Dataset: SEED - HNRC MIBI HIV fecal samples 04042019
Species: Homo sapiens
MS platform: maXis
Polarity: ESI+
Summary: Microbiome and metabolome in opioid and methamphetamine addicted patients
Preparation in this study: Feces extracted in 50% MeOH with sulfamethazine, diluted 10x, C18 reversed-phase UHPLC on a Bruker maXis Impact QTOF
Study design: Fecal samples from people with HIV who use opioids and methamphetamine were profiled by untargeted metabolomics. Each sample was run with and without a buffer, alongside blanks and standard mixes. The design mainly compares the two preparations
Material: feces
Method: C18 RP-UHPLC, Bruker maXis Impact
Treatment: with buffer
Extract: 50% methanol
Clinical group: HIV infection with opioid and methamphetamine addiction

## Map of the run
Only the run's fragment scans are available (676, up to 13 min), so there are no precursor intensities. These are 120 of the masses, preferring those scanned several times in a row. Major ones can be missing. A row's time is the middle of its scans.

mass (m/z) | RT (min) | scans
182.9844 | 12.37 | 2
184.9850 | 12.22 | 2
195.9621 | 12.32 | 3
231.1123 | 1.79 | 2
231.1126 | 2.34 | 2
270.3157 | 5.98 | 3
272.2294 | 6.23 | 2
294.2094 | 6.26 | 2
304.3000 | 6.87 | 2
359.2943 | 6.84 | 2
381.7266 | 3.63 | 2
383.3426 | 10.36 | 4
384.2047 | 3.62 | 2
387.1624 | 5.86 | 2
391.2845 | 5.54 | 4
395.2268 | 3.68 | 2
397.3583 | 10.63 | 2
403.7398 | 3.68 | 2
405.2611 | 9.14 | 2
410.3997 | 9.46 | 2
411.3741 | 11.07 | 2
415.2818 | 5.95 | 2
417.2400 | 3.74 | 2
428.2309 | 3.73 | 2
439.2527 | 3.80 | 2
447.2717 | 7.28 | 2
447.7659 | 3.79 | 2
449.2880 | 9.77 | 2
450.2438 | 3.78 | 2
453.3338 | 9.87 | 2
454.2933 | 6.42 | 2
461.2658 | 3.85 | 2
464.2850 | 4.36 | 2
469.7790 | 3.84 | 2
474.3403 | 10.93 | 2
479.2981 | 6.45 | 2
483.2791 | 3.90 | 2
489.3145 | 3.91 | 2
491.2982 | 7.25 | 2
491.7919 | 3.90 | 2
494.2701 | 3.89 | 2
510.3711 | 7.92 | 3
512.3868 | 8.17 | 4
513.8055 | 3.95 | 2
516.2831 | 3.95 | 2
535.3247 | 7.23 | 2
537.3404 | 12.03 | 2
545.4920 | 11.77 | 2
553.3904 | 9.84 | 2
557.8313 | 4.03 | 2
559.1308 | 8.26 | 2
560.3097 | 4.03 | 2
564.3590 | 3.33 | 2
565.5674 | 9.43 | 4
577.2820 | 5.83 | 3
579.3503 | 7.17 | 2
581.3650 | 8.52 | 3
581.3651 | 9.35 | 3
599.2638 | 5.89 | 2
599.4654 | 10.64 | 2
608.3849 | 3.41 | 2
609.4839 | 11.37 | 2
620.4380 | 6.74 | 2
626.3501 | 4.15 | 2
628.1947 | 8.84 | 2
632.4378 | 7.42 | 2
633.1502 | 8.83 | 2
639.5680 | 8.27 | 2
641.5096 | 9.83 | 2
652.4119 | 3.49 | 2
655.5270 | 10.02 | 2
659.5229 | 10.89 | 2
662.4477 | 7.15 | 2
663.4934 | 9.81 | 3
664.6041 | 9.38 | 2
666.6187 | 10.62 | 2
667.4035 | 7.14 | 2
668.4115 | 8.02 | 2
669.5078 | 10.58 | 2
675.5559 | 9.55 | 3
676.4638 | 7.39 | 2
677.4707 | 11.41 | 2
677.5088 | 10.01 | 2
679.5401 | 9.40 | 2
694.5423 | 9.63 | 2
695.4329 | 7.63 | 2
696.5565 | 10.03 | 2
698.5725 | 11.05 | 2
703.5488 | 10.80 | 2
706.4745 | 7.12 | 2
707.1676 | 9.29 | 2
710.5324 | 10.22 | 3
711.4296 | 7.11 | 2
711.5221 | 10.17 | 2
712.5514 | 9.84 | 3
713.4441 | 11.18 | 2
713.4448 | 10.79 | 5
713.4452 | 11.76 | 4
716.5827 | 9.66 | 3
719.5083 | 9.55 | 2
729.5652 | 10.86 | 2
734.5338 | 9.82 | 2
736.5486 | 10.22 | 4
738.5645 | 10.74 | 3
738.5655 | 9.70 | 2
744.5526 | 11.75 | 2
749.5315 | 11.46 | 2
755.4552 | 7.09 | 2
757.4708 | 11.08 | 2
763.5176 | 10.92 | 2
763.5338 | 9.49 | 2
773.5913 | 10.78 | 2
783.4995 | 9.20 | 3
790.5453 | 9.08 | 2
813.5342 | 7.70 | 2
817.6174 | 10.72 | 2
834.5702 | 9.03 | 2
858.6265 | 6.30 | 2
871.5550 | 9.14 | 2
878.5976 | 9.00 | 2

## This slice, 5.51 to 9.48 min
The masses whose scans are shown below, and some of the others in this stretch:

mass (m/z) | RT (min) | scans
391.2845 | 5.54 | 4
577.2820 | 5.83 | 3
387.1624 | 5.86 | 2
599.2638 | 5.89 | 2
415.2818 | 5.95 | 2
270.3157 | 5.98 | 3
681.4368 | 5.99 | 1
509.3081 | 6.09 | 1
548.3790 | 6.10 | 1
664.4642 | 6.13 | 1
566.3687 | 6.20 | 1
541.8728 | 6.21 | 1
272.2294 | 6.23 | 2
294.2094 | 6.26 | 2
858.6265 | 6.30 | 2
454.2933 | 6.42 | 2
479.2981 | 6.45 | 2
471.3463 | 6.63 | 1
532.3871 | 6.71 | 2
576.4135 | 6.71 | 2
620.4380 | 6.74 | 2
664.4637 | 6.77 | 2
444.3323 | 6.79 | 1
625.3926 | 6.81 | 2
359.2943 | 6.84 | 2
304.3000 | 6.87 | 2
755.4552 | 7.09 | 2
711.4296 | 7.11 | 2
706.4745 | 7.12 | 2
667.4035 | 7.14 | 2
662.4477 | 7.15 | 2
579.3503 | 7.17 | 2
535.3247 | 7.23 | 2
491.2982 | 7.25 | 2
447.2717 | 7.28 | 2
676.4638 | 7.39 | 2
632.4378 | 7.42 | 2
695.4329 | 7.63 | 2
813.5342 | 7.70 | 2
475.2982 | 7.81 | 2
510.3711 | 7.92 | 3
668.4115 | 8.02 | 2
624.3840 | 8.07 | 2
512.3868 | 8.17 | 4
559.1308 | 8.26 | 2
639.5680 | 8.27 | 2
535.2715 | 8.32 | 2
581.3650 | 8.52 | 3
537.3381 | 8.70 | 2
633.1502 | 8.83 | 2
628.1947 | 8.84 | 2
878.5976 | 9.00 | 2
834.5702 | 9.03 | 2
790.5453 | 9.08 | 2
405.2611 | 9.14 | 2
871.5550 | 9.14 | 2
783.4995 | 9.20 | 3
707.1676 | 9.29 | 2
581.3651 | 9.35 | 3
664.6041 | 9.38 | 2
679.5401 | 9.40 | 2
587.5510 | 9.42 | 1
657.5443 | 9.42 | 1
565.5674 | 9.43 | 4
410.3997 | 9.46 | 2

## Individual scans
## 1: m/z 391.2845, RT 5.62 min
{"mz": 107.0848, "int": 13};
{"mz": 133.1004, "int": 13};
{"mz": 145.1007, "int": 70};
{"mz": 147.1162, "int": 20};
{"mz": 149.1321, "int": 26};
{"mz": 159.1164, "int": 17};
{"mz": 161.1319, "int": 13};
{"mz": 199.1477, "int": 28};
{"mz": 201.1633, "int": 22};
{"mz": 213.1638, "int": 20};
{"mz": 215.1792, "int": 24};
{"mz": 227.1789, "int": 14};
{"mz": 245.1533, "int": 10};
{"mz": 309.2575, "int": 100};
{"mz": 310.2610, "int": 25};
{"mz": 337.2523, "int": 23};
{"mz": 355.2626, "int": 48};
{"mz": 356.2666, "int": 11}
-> [M+H]+, C24H38O4, CC(CCC(=O)O)C1CCC2C3CCC4CC(O)CCC4(C)C3CC(=O)C12C, 12-Ketolithocholic acid [level 2]. Belongs to Lipids and lipid-like molecules / Steroids and steroid derivatives.
Annotated peaks:
  355.2626 C24H35O2+ (loss of 2 H2O)
  337.2523 C24H33O+ (loss of 3 H2O)
  309.2575 C23H33+
  245.1533 C16H21O2+
  227.1789 C17H23+
  215.1792 C16H23+
  213.1638 C16H21+
  201.1633 C15H21+
  199.1477 C15H19+
  161.1319 C12H17+
  159.1164 C12H15+
  149.1321 C11H17+
  147.1162 C11H15+
  145.1007 C11H13+
  133.1004 C10H13+
  107.0848 C8H11+

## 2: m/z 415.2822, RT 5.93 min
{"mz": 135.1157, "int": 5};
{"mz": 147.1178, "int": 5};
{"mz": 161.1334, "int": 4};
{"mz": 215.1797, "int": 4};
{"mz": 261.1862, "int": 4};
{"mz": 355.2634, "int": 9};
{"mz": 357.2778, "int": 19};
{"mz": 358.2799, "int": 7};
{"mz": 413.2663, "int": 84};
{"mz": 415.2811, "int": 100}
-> The ion is C24H40NaO4+.

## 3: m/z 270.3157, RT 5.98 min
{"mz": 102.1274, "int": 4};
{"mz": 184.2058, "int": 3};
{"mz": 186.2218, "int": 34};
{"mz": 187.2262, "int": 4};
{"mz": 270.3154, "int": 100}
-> The ion is C18H40N+. Likely class: Organonitrogen compounds.
Annotated peaks:
  270.3154 C18H40N+ precursor
  186.2218 C12H28N+ (loss of C6H12)
  184.2058 C12H26N+ (loss of C6H14)
  102.1274 C6H16N+

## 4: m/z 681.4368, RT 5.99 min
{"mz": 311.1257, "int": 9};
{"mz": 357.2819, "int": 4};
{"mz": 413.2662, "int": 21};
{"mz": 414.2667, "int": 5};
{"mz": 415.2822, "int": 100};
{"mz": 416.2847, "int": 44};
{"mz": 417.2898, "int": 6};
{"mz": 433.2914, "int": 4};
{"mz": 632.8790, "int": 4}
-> No confident formula. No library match.

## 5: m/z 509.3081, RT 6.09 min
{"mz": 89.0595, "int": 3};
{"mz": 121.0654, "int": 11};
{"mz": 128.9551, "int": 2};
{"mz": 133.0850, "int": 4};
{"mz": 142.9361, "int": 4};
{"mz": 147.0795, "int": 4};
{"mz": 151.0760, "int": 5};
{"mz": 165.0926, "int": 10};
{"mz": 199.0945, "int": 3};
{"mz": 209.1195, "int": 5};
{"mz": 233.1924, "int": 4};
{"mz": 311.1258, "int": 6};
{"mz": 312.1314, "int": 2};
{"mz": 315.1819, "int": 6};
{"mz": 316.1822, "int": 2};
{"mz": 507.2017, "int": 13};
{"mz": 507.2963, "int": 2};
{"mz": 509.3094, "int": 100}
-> Ion formula probably C26H46NaO8+. Another ion of the same compound would help confirm this.

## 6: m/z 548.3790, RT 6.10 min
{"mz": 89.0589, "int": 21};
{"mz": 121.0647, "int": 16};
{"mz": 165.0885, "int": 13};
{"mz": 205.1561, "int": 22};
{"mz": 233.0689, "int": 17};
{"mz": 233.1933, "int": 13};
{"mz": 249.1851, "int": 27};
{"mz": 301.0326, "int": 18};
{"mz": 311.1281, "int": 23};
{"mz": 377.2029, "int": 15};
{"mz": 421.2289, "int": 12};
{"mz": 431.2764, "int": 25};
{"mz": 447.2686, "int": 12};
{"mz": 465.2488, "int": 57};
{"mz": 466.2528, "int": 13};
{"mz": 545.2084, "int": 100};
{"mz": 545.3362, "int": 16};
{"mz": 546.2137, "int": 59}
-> The ion is C28H54NO9+. This scan alone may not settle the call. Some main peaks are unassigned, so the spectrum may be mixed.

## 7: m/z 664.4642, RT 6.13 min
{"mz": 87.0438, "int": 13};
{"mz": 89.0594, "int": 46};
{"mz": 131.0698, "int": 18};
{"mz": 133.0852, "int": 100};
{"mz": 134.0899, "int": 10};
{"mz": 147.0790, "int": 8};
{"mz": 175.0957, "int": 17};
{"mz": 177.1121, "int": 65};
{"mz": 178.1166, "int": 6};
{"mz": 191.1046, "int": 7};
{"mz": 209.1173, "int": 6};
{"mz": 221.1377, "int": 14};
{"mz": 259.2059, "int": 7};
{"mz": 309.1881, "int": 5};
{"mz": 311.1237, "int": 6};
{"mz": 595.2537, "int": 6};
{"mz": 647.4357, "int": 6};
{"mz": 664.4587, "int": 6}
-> Ion formula probably C34H66NO11+.
Annotated peaks:
  664.4587 C34H66NO11+ precursor
  647.4357 C34H63O11+ (loss of NH3)
  221.1377 C10H21O5+
  209.1173 C12H17O3+
  177.1121 C8H17O4+
  175.0957 C8H15O4+
  147.0790 C10H11O+
  133.0852 C6H13O3+
  131.0698 C6H11O3+
  89.0594 C4H9O2+
  87.0438 C4H7O2+
Possible structures for C34H62O11 [M+NH4]+ (probability):
  Oxtoxynol-10, CC(C)(C)CC(C)(C)c1ccc(OCCOCCOCCOCCOCCOCCOCCOCCOCCOCCO)cc1 (0.35)
  CCCCCCCCc1ccc(OCCOCCOCCOCCOCCOCCOCCOCCOCCOCCO)cc1 (0.08)
  CCCCCCCCc1ccccc1OCCOCCOCCOCCOCCOCCOCCOCCOCCOCCO (0.06)
  CC(C)(C)c1ccc(OCCOCCOCCOCCOCCOCCOCCOCCOCCOCCO)c(C(C)(C)C)c1 (0.06)
  CCCCCC(C)(C)c1ccc(OCCOCCOCCOCCOCCOCCOCCOCCOCCOCCO)cc1 (0.05)
  not listed (0.40)

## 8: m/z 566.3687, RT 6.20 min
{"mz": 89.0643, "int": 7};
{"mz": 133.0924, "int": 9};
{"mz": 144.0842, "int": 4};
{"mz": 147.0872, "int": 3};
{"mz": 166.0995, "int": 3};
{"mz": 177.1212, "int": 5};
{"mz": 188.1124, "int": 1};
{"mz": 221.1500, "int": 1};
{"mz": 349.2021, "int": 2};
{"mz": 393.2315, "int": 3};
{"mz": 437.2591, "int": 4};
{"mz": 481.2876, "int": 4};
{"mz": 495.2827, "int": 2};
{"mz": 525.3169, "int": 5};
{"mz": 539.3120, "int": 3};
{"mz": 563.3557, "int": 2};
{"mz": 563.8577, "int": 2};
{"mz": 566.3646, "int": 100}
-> No confident formula. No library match.

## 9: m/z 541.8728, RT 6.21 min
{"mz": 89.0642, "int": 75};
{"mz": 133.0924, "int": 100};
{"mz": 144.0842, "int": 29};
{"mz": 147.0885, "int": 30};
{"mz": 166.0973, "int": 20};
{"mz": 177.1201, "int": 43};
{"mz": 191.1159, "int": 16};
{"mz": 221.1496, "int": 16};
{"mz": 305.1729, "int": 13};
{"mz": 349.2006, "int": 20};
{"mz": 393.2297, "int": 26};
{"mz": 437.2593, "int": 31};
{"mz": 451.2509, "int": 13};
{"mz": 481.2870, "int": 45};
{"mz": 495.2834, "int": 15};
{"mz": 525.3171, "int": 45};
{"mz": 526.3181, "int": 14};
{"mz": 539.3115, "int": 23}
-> Small ions: 166.0973 C8H12N3O+. No confident formula. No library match.

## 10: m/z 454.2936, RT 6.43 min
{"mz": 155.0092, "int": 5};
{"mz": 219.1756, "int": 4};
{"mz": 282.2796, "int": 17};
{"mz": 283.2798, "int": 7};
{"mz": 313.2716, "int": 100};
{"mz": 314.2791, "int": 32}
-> Lipid: LPE 16:0 (C21H44NO7P, [M+H]+).
Annotated peaks:
  313.2716 C19H37O3+
  155.0092 C3H8O5P+

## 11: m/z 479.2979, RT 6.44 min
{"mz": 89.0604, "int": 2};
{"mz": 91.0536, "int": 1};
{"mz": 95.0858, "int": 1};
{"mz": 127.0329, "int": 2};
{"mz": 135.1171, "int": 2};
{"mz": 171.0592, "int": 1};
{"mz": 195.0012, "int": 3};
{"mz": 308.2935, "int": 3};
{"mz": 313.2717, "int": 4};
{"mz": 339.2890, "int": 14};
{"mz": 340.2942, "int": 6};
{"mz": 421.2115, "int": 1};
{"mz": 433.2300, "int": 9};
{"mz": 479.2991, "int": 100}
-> Ion formula probably C25H44NaO7+. Another ion of the same compound would help confirm this.

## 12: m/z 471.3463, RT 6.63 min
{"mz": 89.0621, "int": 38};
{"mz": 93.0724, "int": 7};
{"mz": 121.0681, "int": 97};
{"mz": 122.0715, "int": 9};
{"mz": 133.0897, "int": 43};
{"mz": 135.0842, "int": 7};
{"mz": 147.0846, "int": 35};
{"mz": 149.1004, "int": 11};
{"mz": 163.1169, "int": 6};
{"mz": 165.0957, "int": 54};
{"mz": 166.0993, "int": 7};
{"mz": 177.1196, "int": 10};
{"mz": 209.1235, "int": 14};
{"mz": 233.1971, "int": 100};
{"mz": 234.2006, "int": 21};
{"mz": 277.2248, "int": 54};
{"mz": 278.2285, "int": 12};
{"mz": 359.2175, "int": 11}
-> The ion is C30H47O4+. This scan alone may not settle the call. Some main peaks are unassigned, so the spectrum may be mixed.

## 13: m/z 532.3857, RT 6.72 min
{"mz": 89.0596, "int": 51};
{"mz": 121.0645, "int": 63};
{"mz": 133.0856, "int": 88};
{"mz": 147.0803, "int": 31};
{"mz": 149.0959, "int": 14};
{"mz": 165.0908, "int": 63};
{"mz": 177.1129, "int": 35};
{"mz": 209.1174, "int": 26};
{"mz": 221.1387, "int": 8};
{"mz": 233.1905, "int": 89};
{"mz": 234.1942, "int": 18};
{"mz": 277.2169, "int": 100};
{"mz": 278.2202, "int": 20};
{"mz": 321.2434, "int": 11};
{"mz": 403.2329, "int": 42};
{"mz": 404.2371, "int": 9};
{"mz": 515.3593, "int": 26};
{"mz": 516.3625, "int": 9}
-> The ion is C28H54NO8+.

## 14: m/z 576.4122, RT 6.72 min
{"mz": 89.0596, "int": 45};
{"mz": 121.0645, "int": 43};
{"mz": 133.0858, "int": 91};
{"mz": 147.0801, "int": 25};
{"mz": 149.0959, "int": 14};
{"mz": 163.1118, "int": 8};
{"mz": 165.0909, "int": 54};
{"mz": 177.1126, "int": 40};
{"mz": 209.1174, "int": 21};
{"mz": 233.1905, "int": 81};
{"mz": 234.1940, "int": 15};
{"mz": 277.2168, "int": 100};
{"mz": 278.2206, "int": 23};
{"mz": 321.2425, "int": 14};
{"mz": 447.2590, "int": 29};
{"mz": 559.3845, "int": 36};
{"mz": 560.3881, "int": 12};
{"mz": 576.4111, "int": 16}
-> The ion is C30H58NO9+. Likely class: Benzene and substituted derivatives.
Annotated peaks:
  576.4111 C30H58NO9+ precursor
  447.2590 C22H39O9+
  209.1174 C12H17O3+
  165.0909 C10H13O2+
  163.1118 C11H15O+
  149.0959 C10H13O+
  147.0801 C10H11O+
  133.0858 C6H13O3+
  121.0645 C8H9O+
  89.0596 C4H9O2+

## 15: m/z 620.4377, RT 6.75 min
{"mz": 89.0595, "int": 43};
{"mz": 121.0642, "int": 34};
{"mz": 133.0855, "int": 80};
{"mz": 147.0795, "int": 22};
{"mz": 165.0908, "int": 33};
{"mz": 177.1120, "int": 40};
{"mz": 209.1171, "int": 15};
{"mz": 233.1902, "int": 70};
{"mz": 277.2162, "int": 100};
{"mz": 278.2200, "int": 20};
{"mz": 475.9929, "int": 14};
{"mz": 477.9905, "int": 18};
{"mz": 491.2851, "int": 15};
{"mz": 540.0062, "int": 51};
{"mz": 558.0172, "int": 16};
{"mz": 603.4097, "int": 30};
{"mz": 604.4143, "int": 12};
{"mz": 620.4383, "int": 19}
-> [M+NH4]+ of C32H58O10; best candidate, uncertain: Igepal CA, CC(C)(C)CC(C)(C)c1ccc(OCCOCCOCCOCCOCCOCCOCCOCCOCCO)cc1. Likely class: Benzene and substituted derivatives.
Annotated peaks:
  620.4383 C32H62NO10+ precursor
  603.4097 C32H59O10+ (loss of NH3)
  491.2851 C24H43O10+
  277.2162 C18H29O2+
  233.1902 C16H25O+
  209.1171 C12H17O3+
  177.1120 C8H17O4+
  165.0908 C10H13O2+
  147.0795 C10H11O+
  133.0855 C6H13O3+
  121.0642 C8H9O+
  89.0595 C4H9O2+
Possible structures for C32H58O10 [M+NH4]+ (probability):
  Igepal CA, CC(C)(C)CC(C)(C)c1ccc(OCCOCCOCCOCCOCCOCCOCCOCCOCCO)cc1 (0.51)
  CCCCCCCCc1ccc(OCCOCCOCCOCCOCCOCCOCCOCCOCCO)cc1 (0.13)
  CC(C)CCCCCc1ccc(OCCOCCOCCOCCOCCOCCOCCOCCOCCO)cc1 (0.04)
  not listed (0.32)

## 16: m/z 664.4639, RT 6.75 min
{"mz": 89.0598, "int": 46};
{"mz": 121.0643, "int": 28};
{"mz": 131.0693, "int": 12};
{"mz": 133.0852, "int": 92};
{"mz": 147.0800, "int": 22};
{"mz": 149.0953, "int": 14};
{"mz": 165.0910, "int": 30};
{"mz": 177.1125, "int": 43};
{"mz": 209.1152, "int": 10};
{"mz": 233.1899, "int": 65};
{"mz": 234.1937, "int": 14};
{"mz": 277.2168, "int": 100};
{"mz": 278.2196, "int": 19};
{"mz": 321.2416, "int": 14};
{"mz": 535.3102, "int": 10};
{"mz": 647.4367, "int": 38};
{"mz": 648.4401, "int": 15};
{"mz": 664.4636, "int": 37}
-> Likely formula C34H62O11 ([M+NH4]+, ion C34H66NO11+).
Annotated peaks:
  664.4636 C34H66NO11+ precursor
  647.4367 C34H63O11+ (loss of NH3)
  535.3102 C26H47O11+
  321.2416 C20H33O3+
  233.1899 C16H25O+
  177.1125 C8H17O4+
  165.0910 C10H13O2+
  149.0953 C10H13O+
  147.0800 C10H11O+
  133.0852 C6H13O3+
  131.0693 C6H11O3+
  121.0643 C8H9O+
  89.0598 C4H9O2+
Possible structures for C34H62O11 [M+NH4]+ (probability):
  Oxtoxynol-10, CC(C)(C)CC(C)(C)c1ccc(OCCOCCOCCOCCOCCOCCOCCOCCOCCOCCO)cc1 (0.47)
  CCCCCCCCc1ccc(OCCOCCOCCOCCOCCOCCOCCOCCOCCOCCO)cc1 (0.09)
  CCCCCC(C)(C)c1ccc(OCCOCCOCCOCCOCCOCCOCCOCCOCCOCCO)cc1 (0.03)
  not listed (0.41)

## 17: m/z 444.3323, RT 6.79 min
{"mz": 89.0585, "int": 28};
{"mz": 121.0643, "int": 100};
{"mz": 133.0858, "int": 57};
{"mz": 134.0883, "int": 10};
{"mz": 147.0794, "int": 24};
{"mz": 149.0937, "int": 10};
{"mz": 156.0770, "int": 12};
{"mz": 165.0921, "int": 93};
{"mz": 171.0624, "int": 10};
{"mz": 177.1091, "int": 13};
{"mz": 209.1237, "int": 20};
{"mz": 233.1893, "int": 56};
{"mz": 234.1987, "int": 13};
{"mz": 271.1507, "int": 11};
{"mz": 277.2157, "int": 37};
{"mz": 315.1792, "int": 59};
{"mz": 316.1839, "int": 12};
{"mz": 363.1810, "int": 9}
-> Likely CC(C)(C)CC(C)(C)c1ccc(OCCOCCOCCOCCOCCO)cc1 (C24H42O6, [M+NH4]+). Likely class: Benzene and substituted derivatives. This scan alone may not settle the call.
Annotated peaks:
  315.1792 C16H27O6+ (piece *c1ccc(OCCOCCOCCOCCOCCO)cc1)
  233.1893 C16H25O+ (piece *CCOc1ccc(C(C)(C)CC(C)(C)C)cc1)
  147.0794 C10H11O+
  121.0643 C8H9O+
Possible structures for C24H42O6 [M+NH4]+ (probability):
  CC(C)(C)CC(C)(C)c1ccc(OCCOCCOCCOCCOCCO)cc1 (0.72)
  not listed (0.28)

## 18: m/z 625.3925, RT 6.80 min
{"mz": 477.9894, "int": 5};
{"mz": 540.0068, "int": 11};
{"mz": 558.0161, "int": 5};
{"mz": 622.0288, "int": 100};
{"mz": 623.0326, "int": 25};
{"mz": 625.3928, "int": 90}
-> The ion is C32H58NaO10+. Another ion of the same compound would help confirm this. Some main peaks are unassigned, so the spectrum may be mixed.

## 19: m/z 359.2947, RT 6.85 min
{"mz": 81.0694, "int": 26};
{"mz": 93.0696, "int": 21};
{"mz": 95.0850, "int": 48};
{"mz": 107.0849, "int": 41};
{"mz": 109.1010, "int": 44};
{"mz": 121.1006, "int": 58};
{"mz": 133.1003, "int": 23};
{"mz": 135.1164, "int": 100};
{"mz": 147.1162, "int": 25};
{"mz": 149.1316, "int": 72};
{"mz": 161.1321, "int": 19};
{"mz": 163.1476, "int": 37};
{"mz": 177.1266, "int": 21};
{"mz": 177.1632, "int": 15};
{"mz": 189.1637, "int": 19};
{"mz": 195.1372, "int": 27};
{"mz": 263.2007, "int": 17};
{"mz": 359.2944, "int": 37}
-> The ion is C24H39O2+. Likely class: Steroids and steroid derivatives.
Annotated peaks:
  359.2944 C24H39O2+ precursor
  263.2007 C17H27O2+ (loss of C7H12)
  195.1372 C12H19O2+
  189.1637 C14H21+
  177.1632 C13H21+
  177.1266 C12H17O+
  163.1476 C12H19+
  161.1321 C12H17+
  149.1316 C11H17+
  147.1162 C11H15+
  135.1164 C10H15+
  133.1003 C10H13+
  121.1006 C9H13+
  109.1010 C8H13+
  107.0849 C8H11+
  95.0850 C7H11+
  93.0696 C7H9+
  81.0694 C6H9+

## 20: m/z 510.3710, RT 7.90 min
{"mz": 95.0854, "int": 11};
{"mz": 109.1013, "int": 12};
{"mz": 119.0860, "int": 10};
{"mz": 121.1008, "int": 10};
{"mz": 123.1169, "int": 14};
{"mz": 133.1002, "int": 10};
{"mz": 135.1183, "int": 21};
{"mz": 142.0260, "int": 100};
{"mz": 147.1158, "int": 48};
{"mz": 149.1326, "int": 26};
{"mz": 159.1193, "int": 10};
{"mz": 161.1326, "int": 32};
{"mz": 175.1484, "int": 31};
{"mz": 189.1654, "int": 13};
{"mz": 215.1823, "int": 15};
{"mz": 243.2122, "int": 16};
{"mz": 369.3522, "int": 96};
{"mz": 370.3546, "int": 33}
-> Level 2: C29H52NO4P | [M+H]+ | CC(C)CCCC(C)C1CCC2C3CC=C4CC(OP(=O)(O)OCCN)CCC4(C)C3CCC12C.
Annotated peaks:
  175.1484 C13H19+
  161.1326 C12H17+
  149.1326 C11H17+
  147.1158 C11H15+
  142.0260 C2H9NO4P+
  133.1002 C10H13+
  123.1169 C9H15+
  121.1008 C9H13+
  119.0860 C9H11+
  109.1013 C8H13+
  95.0854 C7H11+

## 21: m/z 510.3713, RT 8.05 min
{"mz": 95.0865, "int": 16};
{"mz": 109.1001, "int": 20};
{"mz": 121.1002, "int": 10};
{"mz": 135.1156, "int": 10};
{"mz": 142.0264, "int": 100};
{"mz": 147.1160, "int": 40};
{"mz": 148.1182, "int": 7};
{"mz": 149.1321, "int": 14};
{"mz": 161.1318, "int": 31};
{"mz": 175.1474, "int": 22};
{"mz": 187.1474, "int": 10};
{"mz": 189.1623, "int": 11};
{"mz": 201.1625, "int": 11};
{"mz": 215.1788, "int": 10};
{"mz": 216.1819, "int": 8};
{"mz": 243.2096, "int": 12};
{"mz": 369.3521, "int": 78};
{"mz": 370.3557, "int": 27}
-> Level 2: C29H52NO4P | [M+H]+ | CC(C)CCCC(C)C1CCC2C3CC=C4CC(OP(=O)(O)OCCN)CCC4(C)C3CCC12C.
Annotated peaks:
  243.2096 C18H27+
  215.1788 C16H23+
  201.1625 C15H21+
  189.1623 C14H21+
  187.1474 C14H19+
  175.1474 C13H19+
  161.1318 C12H17+
  149.1321 C11H17+
  147.1160 C11H15+
  142.0264 C2H9NO4P+
  135.1156 C10H15+
  121.1002 C9H13+
  109.1001 C8H13+

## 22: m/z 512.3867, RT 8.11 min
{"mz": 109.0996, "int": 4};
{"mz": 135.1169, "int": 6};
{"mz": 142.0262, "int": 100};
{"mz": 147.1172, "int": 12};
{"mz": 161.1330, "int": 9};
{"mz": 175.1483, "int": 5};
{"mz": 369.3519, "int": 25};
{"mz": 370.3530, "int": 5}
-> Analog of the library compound (CC(C)CCCC(C)C1CCC2C3CC=C4CC(OP(=O)(O)OCCN)CCC4(C)C3CCC12C); mass difference +2.0157, +H2. Likely C29H54NO4P, observed as [M+H]+. Probably two more hydrogens (a reduced form); the site is not known. The scaffold is a hypothesis.
Annotated peaks:
  175.1483 C13H19+
  147.1172 C11H15+
  142.0262 C2H9NO4P+
  135.1169 C10H15+

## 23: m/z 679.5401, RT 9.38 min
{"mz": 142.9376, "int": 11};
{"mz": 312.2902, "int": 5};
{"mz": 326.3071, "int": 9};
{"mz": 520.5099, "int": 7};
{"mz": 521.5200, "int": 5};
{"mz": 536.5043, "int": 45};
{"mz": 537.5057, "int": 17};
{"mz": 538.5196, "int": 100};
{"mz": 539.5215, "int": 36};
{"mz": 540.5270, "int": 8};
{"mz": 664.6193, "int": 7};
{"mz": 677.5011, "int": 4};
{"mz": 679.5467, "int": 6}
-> [M+H]+ of PE-Cer 34:0;O3, C36H75N2O7P.
Annotated peaks:
  538.5196 C34H68NO3+

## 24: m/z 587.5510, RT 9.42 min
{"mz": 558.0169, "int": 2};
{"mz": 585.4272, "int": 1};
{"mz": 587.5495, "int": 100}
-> The ion is C36H72N2NaO2+. Another ion of the same compound would help confirm this.

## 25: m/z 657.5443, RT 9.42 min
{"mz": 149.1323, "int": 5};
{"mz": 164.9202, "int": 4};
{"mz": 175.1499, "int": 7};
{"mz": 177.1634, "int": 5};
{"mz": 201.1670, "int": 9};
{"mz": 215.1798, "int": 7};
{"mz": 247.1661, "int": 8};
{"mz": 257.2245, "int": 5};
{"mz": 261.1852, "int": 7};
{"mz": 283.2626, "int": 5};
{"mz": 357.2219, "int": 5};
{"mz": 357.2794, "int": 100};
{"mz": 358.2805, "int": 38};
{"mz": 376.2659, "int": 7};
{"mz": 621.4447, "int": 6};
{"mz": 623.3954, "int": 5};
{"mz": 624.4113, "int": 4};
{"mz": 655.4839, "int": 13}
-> Ion formula probably C42H73O5+. This scan alone may not settle the call.

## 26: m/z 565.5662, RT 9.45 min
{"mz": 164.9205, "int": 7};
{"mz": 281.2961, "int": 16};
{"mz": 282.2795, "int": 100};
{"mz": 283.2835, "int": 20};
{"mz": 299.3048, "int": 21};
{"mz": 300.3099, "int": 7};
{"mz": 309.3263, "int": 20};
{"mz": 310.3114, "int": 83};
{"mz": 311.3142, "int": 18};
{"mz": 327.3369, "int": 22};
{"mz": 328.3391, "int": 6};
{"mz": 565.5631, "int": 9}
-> Ion formula probably C36H73N2O2+. This spectrum alone may not be enough to confirm it.

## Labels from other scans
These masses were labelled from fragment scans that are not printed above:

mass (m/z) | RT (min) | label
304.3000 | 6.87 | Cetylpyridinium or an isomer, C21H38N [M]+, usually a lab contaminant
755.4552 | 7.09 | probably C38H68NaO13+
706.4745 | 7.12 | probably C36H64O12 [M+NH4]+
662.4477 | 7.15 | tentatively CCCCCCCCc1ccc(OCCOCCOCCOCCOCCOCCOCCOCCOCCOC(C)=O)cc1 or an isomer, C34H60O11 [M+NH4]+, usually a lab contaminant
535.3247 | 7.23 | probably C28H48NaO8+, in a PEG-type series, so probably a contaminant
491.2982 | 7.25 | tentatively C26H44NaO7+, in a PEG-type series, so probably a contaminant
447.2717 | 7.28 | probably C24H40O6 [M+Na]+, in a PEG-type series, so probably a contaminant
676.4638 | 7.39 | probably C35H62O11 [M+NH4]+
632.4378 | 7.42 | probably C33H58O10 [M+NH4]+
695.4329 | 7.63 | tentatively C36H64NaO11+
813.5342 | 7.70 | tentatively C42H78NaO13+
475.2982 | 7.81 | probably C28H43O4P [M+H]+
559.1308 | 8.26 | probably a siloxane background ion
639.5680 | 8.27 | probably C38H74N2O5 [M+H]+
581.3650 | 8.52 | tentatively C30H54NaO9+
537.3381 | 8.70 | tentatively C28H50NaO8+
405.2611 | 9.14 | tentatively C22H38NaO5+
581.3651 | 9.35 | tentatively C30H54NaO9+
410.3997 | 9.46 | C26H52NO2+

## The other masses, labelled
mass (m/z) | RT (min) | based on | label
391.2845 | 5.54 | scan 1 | putatively 12-Ketolithocholic acid, C24H38O4 [M+H]+
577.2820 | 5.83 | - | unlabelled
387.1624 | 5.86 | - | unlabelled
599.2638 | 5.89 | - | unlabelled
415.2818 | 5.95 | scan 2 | probably C24H40NaO4+
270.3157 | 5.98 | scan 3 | C18H40N+
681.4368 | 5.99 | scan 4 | unlabelled
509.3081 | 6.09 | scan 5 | tentatively C26H46NaO8+
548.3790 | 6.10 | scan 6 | probably C28H54NO9+ (the spectrum may be mixed)
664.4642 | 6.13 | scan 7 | tentatively C34H66NO11+
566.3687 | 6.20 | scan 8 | unlabelled
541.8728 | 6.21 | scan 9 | unlabelled
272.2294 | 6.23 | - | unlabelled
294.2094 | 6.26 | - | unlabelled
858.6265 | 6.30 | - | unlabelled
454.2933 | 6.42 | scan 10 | LPE 16:0, C21H44NO7P [M+H]+
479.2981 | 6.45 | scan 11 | tentatively C25H44NaO7+
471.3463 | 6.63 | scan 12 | probably C30H47O4+ (the spectrum may be mixed)
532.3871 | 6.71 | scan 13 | probably C28H54NO8+
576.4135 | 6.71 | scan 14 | C30H58NO9+
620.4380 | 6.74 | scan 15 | tentatively Igepal CA, C32H58O10 [M+NH4]+, usually a lab contaminant
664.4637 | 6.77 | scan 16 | probably C34H62O11 [M+NH4]+
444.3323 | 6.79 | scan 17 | likely CC(C)(C)CC(C)(C)c1ccc(OCCOCCOCCOCCOCCO)cc1, C24H42O6 [M+NH4]+, usually a lab contaminant
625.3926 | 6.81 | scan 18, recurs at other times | probably C32H58NaO10+ (the spectrum may be mixed) (perhaps background, or a peak's tail)
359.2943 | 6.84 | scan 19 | C24H39O2+
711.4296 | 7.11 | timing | probably [M+Na]+ of the molecule that gives 706.4745 (C36H64O12)
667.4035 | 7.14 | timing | probably [M+Na]+ of the molecule that gives 662.4477 (C34H60O11), usually a lab contaminant
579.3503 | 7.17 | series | probably an ethoxylated polymer, in a series with steps of C2H4O
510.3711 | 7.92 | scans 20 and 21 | putatively CC(C)CCCC(C)C1CCC2C3CC=C4CC(OP(=O)(O)OCCN)CCC4(C)C3CCC12C, C29H52NO4P [M+H]+
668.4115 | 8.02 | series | probably an ethoxylated polymer, in a series with steps of C2H4O
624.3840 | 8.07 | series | probably an ethoxylated polymer, in a series with steps of C2H4O
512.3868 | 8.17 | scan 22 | probably C29H54NO4P [M+H]+
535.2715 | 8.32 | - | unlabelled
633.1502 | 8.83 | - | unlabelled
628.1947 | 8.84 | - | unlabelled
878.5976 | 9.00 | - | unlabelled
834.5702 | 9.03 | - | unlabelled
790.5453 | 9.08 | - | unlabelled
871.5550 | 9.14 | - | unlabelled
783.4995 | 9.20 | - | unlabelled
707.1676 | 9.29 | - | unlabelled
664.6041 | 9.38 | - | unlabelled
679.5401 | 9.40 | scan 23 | PE-Cer 34:0;O3, C36H75N2O7P [M+H]+
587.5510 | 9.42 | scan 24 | probably C36H72N2NaO2+
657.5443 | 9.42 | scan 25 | tentatively C42H73O5+
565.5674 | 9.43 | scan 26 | tentatively C36H73N2O2+

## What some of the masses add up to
- At 7.12 min, 2 masses probably come from one molecule, C36H64O12: 706.4745 [M+NH4]+ and 711.4296 [M+Na]+.
- At 7.15 min, 2 masses probably come from one molecule, tentatively CCCCCCCCc1ccc(OCCOCCOCCOCCOCCOCCOCCOCCOCCOC(C)=O)cc1 or an isomer (C34H60O11), usually a lab contaminant: 662.4477 [M+NH4]+ and 667.4035 [M+Na]+.